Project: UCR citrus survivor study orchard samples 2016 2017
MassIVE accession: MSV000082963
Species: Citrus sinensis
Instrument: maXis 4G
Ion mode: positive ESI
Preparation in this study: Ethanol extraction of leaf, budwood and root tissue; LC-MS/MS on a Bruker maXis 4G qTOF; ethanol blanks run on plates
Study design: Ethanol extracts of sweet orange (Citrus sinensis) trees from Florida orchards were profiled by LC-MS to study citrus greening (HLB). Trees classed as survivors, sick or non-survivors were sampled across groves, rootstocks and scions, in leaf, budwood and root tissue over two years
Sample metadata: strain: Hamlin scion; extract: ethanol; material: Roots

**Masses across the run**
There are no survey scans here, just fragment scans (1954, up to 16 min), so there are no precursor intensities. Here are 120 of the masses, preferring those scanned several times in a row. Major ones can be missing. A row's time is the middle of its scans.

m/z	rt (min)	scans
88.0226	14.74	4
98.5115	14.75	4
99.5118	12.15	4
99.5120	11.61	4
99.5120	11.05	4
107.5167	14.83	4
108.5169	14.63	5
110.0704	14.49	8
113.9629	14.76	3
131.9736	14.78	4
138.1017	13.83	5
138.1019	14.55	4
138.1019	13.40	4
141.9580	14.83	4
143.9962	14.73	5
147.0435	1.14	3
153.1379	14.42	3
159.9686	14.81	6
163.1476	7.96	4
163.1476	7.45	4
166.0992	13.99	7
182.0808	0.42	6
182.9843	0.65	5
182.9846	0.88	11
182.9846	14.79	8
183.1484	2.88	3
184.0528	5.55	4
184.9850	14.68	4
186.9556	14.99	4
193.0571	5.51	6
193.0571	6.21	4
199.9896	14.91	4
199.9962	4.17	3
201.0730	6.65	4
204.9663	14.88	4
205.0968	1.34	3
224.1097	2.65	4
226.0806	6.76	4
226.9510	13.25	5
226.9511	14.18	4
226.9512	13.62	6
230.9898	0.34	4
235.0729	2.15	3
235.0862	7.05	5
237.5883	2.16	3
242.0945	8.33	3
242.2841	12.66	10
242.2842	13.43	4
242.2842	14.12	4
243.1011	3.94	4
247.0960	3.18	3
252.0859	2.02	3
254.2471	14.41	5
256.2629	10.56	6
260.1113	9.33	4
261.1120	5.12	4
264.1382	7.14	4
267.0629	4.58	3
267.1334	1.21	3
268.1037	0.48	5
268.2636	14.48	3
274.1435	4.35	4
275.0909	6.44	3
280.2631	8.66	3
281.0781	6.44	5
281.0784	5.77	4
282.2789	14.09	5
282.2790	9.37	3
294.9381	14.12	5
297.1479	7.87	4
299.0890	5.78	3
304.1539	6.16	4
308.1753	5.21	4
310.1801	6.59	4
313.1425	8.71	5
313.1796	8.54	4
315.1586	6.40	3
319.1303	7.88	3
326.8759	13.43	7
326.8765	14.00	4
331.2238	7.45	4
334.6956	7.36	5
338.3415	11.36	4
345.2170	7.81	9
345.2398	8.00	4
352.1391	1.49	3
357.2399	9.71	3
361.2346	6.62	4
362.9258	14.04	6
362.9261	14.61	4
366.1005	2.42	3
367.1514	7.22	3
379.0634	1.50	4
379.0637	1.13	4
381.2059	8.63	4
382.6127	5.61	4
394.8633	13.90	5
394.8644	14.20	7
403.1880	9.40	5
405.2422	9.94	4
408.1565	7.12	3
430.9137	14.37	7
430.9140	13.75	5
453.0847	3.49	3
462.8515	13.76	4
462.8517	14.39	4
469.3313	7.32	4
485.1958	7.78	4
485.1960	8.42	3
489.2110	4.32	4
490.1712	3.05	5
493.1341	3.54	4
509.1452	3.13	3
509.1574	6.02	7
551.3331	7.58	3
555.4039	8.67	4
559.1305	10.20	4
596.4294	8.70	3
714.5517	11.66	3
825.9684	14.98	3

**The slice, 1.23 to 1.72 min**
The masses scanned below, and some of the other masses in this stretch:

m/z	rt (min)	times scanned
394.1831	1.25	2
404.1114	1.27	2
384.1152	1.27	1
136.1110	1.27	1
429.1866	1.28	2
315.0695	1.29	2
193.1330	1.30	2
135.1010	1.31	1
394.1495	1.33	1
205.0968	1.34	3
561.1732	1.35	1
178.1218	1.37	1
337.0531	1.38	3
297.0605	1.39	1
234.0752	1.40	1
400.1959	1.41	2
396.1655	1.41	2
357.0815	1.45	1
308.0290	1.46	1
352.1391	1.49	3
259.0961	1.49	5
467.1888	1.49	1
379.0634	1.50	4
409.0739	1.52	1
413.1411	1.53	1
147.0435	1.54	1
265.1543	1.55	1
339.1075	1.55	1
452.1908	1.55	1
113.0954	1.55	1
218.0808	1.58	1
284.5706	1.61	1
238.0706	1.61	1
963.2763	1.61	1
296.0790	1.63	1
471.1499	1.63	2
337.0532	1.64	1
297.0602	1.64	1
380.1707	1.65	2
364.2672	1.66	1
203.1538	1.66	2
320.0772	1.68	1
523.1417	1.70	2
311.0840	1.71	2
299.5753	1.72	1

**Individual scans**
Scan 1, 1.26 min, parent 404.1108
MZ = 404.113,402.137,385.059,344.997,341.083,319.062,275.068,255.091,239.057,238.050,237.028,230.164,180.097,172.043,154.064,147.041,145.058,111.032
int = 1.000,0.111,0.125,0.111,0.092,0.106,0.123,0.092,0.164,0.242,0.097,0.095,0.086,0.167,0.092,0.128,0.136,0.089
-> Precursor loses C5H7NO3 to 275.068. Candidate ion formulas, none certain: C15H22N3O8S+, score 0.19.

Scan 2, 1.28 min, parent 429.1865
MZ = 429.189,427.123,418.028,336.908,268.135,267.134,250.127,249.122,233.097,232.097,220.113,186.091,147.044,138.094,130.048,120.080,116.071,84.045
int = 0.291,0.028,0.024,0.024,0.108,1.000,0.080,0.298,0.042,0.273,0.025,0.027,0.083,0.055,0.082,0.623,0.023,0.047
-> Ion C19H29N2O9+, likely [M+H]+ of C19H28N2O9; structure open.
Assigned peaks: 84.045 C4H6NO+ | 120.080 C8H10N+ | 130.048 C5H8NO3+ | 147.044 C9H7O2+ | 232.097 C13H14NO3+ | 233.097 C17H13O+ | 249.122 C13H17N2O3+ | 267.134 C13H19N2O4+ | 429.189 C19H29N2O9+ precursor

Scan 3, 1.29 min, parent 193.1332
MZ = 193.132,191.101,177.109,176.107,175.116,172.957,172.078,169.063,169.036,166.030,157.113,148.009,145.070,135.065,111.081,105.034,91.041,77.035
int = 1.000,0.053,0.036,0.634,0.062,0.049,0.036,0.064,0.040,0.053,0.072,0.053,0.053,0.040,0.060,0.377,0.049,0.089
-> [M+H]+ of C11H16N2O; best candidate, uncertain: Aminobutyl benzamide, NCCCCNC(=O)c1ccccc1. This scan alone may not settle the call.
Ranked candidates for C11H16N2O [M+H]+: Aminobutyl benzamide, NCCCCNC(=O)c1ccccc1: 0.63 | other: 0.37
Assigned peaks: 105.034 C7H5O+ | 111.081 C7H11O+ | 176.107 C11H14NO+ | 193.132 C11H17N2O+ precursor

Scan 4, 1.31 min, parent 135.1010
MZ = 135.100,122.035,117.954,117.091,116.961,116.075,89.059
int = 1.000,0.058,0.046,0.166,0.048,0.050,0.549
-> Ion C6H15O3+, likely [M+H]+ of C6H14O3; structure open.
Ranked candidates for C6H14O3 [M+H]+: 2-(2-Ethoxyethoxy)ethanol, CCOCCOCCO: 0.14 | other: 0.86
Assigned peaks: 89.059 C4H9O2+ | 117.091 C6H13O2+ | 135.100 C6H15O3+ precursor

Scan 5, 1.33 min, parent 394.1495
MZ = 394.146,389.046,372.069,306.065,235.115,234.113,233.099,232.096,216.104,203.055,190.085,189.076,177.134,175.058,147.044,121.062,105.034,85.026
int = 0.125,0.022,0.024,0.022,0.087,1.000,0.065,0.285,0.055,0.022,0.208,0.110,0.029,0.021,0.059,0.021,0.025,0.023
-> Ion C19H24NO8+, likely [M+H]+ of C19H23NO8; structure open.
Assigned peaks: 147.044 C9H7O2+ | 189.076 C8H13O5+ | 190.085 C11H12NO2+ | 232.096 C13H14NO3+ | 234.113 C13H16NO3+ | 394.146 C19H24NO8+ precursor

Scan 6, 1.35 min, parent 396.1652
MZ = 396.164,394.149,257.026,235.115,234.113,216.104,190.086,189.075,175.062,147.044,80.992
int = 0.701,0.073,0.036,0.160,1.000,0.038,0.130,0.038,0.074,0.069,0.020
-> Ion C19H26NO8+, likely [M+H]+ of C19H25NO8; structure open.
Ranked candidates for C19H25NO8 [M+H]+: CC(O)Cc1cc(=O)c2cc(OC3OC(CO)C(O)C(O)C3O)ccc2n1C (in silico): 0.12 | other: 0.88
Assigned peaks: 147.044 C9H7O2+ | 190.086 C11H12NO2+ | 234.113 C13H16NO3+ | 396.164 C19H26NO8+ precursor

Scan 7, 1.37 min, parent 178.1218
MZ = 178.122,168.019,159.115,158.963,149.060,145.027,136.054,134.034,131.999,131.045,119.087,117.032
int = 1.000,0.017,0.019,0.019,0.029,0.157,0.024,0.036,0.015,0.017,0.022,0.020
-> Composition C11H16NO+; not identified further. This scan alone may not settle the call.

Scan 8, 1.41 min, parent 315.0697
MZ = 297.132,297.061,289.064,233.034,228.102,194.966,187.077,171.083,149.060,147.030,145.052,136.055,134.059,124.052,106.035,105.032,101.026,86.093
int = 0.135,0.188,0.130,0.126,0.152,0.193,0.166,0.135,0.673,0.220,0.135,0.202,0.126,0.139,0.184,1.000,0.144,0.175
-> Ion formula probably C13H15O9+. This scan alone may not settle the call. Much of the strong signal is not assigned to this ion.

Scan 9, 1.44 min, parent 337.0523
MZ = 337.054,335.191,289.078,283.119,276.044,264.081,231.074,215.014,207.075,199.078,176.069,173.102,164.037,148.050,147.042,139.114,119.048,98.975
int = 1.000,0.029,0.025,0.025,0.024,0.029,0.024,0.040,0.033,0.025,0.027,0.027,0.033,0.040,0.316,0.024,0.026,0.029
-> Ion C13H14NaO9+, likely [M+Na]+ of C13H14O9; structure open. This ion alone may not settle the call.
Assigned peaks: 215.014 C6H8NaO7+ | 337.054 C13H14NaO9+ precursor

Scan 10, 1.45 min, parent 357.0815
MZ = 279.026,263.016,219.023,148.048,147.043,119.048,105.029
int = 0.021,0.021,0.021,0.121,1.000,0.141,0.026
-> Ion formula probably C15H17O10+. This ion alone may not settle the call.
Assigned peaks: 119.048 C8H7O+ | 147.043 C9H7O2+

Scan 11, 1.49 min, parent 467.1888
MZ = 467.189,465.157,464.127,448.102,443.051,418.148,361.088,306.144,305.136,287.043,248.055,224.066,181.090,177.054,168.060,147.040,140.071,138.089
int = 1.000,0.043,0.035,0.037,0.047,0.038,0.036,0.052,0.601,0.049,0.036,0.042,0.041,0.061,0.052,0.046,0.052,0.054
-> Ion C21H32NaO10+, likely [M+Na]+ of C21H32O10; structure open. This scan alone may not settle the call.
Assigned peaks: 147.040 C7H8NaO2+ | 177.054 C10H9O3+ | 305.136 C15H22NaO5+ | 467.189 C21H32NaO10+ precursor

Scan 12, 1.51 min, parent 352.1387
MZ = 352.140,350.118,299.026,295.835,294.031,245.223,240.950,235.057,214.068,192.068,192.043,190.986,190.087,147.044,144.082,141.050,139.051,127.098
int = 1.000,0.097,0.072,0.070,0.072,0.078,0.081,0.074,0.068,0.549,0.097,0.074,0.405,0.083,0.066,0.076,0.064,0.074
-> Composition C17H22NO7+; not identified further. This scan alone may not settle the call.

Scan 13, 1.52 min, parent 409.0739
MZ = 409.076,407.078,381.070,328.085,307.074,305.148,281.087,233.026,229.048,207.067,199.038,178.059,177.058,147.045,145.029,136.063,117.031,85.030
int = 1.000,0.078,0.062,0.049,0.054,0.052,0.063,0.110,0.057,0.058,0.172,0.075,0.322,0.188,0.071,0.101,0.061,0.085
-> Composition C16H18NaO11+; not identified further. This scan alone may not settle the call.

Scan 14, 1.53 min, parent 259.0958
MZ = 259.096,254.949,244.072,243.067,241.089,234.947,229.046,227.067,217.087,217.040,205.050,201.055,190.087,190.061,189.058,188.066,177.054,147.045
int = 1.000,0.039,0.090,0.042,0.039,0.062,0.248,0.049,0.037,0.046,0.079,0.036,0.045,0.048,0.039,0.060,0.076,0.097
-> Composition C15H15O4+; not identified further.

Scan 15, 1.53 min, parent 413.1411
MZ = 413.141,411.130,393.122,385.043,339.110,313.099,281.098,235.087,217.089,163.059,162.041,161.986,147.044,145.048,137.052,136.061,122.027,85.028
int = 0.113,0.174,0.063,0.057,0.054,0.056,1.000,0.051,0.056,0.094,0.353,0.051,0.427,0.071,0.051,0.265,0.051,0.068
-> Likely N6-Threonylcarbamoyladenosine, CC(O)C(NC(=O)Nc1ncnc2c1ncn2C1OC(CO)C(O)C1O)C(=O)O or a close isomer (C15H20N6O8, [M+H]+).
Ranked candidates for C15H20N6O8 [M+H]+: N6-Threonylcarbamoyladenosine, CC(O)C(NC(=O)Nc1ncnc2c1ncn2C1OC(CO)C(O)C1O)C(=O)O: 0.43 | CC(O)C(NC(=O)Nc1ncnc2c1ncn2C1(O)COC(CO)C1O)C(=O)O: 0.09 | CC(O)C(NC(=O)Nc1ncnc2c1ncn2C1(CO)OCC(O)C1O)C(=O)O: 0.05 | other: 0.43
Assigned peaks: 85.028 C4H5O2+ | 147.044 C9H7O2+ | 281.098 C10H13N6O4+ | 413.141 C15H21N6O8+ precursor

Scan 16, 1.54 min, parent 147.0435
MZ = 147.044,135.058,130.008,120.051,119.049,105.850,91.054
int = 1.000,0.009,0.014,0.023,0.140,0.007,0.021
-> Composition C9H7O2+; not identified further.
Assigned peaks: 91.054 C7H7+ | 119.049 C8H7O+ | 147.044 C9H7O2+ precursor

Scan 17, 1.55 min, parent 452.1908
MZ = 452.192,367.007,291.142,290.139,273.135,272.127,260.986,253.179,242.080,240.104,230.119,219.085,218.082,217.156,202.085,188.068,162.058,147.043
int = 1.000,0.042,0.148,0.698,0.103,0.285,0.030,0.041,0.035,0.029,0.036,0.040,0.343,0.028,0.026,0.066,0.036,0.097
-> Ion C22H30NO9+, likely [M+H]+ of C22H29NO9; structure open. Likely class: Quinolines and derivatives.
Assigned peaks: 147.043 C9H7O2+ | 218.082 C12H12NO3+ | 230.119 C14H16NO2+ | 242.080 C14H12NO3+ | 253.179 C15H25O3+ | 272.127 C16H18NO3+ | 290.139 C16H20NO4+ | 452.192 C22H30NO9+ precursor

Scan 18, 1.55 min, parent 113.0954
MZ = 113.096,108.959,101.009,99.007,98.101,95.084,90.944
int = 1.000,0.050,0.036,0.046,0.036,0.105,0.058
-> Composition C7H13O+; not identified further. This scan alone may not settle the call.

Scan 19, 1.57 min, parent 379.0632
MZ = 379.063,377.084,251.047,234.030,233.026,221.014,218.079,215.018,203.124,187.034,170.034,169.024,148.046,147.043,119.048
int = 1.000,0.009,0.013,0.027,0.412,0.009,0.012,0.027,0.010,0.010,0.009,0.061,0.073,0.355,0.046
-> [M+Na]+ of C15H16O10; best candidate, uncertain: Coumaroyl + C6H9O8, O=C(C=Cc1ccc(O)cc1)OC(C(=O)O)C(O)C(O)C(O)C(=O)O.
Ranked candidates for C15H16O10 [M+Na]+: Coumaroyl + C6H9O8, O=C(C=Cc1ccc(O)cc1)OC(C(=O)O)C(O)C(O)C(O)C(=O)O: 0.65 | other: 0.35
Assigned peaks: 119.048 C8H7O+ | 147.043 C9H7O2+ | 169.024 C9H6NaO2+ | 215.018 C8H7O7+ | 233.026 C6H10NaO8+ | 379.063 C15H16NaO10+ precursor

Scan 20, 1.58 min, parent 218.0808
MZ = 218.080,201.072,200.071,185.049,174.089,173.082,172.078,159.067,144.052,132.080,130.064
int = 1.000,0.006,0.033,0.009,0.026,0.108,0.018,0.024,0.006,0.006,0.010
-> Composition C12H12NO3+; not identified further. This scan alone may not settle the call.

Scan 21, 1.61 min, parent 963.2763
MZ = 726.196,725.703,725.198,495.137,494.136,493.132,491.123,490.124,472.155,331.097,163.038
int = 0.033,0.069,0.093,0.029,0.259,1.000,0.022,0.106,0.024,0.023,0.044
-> Ion C42H52NaO24+, likely [2M+Na]+ of C21H26O12; structure open. This ion alone may not settle the call.

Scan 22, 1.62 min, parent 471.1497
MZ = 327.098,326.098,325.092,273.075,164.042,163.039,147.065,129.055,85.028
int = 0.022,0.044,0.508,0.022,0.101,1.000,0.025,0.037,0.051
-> Elutes with scan 21, and together they fit one molecule, C21H26O12, as [2M+Na]+ there and [M+H]+ here. So this ion is probably C21H27O12+.
Ranked candidates for C21H26O12 [M+H]+: CC1OC(OCC2OC(Oc3ccc4ccc(=O)oc4c3)C(O)C(O)C2O)C(O)C(O)C1O: 0.43 | CC1OC(OC2C(Oc3ccc4ccc(=O)oc4c3)OC(CO)C(O)C2O)C(O)C(O)C1O: 0.06 | other: 0.51
Assigned peaks: 85.028 C4H5O2+ | 163.039 C9H7O3+ | 325.092 C15H17O8+

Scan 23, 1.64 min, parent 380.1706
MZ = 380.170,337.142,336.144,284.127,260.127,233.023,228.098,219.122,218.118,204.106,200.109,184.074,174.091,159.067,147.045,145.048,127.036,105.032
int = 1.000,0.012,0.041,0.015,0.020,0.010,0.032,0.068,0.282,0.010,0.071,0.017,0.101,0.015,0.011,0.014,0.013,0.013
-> Ion C19H26NO7+, likely [M+H]+ of C19H25NO7; structure open.
Assigned peaks: 105.032 C7H5O+ | 174.091 C11H12NO+ | 218.118 C13H16NO2+ | 260.127 C15H18NO3+ | 284.127 C17H18NO3+ | 336.144 C17H22NO6+ | 380.170 C19H26NO7+ precursor

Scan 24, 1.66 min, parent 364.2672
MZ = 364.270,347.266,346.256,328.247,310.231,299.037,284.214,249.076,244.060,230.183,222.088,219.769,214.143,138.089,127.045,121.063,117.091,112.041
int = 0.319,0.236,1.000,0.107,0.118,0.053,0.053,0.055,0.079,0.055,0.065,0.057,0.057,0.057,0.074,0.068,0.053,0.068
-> Ion C18H38NO6+, likely [M+H]+ of C18H37NO6; structure open. This scan alone may not settle the call.
Ranked candidates for C18H37NO6 [M+H]+: OCCCC(O)CCCCCCCCC(O)C1NC(CO)C(O)C1O: 0.10 | OCCCC(O)C(O)CCCCCCCCC1NC(CO)C(O)C1O: 0.04 | OCCCCC(O)CCCCCCCC(O)C1NC(CO)C(O)C1O (in silico): 0.04 | other: 0.82
Assigned peaks: 117.091 C6H13O2+ | 328.247 C18H34NO4+ | 346.256 C18H36NO5+ | 364.270 C18H38NO6+ precursor

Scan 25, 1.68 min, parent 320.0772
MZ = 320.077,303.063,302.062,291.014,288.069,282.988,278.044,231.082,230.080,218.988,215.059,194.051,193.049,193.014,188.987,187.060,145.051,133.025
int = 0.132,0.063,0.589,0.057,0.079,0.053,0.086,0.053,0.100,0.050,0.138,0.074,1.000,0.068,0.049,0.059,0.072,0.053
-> Ion C15H14NO7+, likely [M+H]+ of C15H13NO7; structure open. This scan alone may not settle the call.
Assigned peaks: 145.051 C6H9O4+ | 193.014 C9H5O5+ | 193.049 C10H9O4+ | 230.080 C13H12NO3+ | 320.077 C15H14NO7+ precursor

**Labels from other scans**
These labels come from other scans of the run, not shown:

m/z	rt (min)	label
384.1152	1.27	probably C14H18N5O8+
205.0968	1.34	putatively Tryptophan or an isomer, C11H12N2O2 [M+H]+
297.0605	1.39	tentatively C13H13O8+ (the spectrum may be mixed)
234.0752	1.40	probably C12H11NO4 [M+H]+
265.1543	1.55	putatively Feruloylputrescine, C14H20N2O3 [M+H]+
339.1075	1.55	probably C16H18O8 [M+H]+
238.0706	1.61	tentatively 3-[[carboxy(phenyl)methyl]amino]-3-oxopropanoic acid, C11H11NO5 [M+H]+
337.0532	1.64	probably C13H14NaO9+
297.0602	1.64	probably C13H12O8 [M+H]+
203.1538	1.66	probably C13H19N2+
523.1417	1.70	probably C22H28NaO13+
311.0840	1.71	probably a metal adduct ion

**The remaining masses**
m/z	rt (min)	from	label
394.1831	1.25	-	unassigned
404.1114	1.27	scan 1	unassigned
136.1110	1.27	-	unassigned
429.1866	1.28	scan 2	probably C19H28N2O9 [M+H]+
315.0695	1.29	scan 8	tentatively C13H15O9+ (the spectrum may be mixed)
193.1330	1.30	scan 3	tentatively Aminobutyl benzamide, C11H16N2O [M+H]+
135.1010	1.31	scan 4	probably C6H14O3 [M+H]+
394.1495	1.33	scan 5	probably C19H23NO8 [M+H]+
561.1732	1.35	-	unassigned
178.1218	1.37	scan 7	probably C11H16NO+
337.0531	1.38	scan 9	probably C13H14O9 [M+Na]+
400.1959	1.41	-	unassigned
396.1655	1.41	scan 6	probably C19H25NO8 [M+H]+
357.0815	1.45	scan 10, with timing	probably [M+H]+ of the molecule that gives 379.0634 (tentatively Coumaroyl + C6H9O8)
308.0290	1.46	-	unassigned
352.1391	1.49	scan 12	probably C17H22NO7+
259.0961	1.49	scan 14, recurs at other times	probably C15H15O4+ (perhaps background, or a peak's tail)
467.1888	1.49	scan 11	probably C21H32O10 [M+Na]+
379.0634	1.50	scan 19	tentatively Coumaroyl + C6H9O8, C15H16O10 [M+Na]+
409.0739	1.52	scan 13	probably C16H18NaO11+
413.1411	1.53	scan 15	likely N6-Threonylcarbamoyladenosine or an isomer, C15H20N6O8 [M+H]+
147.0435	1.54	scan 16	C9H7O2+
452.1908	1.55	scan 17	probably C22H29NO9 [M+H]+
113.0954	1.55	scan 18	probably C7H13O+
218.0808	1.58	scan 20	probably C12H12NO3+
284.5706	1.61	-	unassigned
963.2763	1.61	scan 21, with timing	probably [2M+Na]+ of the molecule that gives 471.1499 (C21H26O12)
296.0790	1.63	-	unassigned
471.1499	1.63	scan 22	probably C21H26O12 [M+H]+
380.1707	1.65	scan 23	probably C19H25NO7 [M+H]+
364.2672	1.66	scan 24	probably C18H37NO6 [M+H]+
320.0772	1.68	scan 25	probably C15H13NO7 [M+H]+
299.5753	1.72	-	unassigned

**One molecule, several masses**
- At 1.50 min, 2 masses probably come from one molecule, tentatively Coumaroyl + C6H9O8 (C15H16O10): 379.0634 [M+Na]+ and 357.0815 [M+H]+.
- At 1.63 min, 2 masses probably come from one molecule, C21H26O12: 471.1499 [M+H]+ and 963.2763 [2M+Na]+.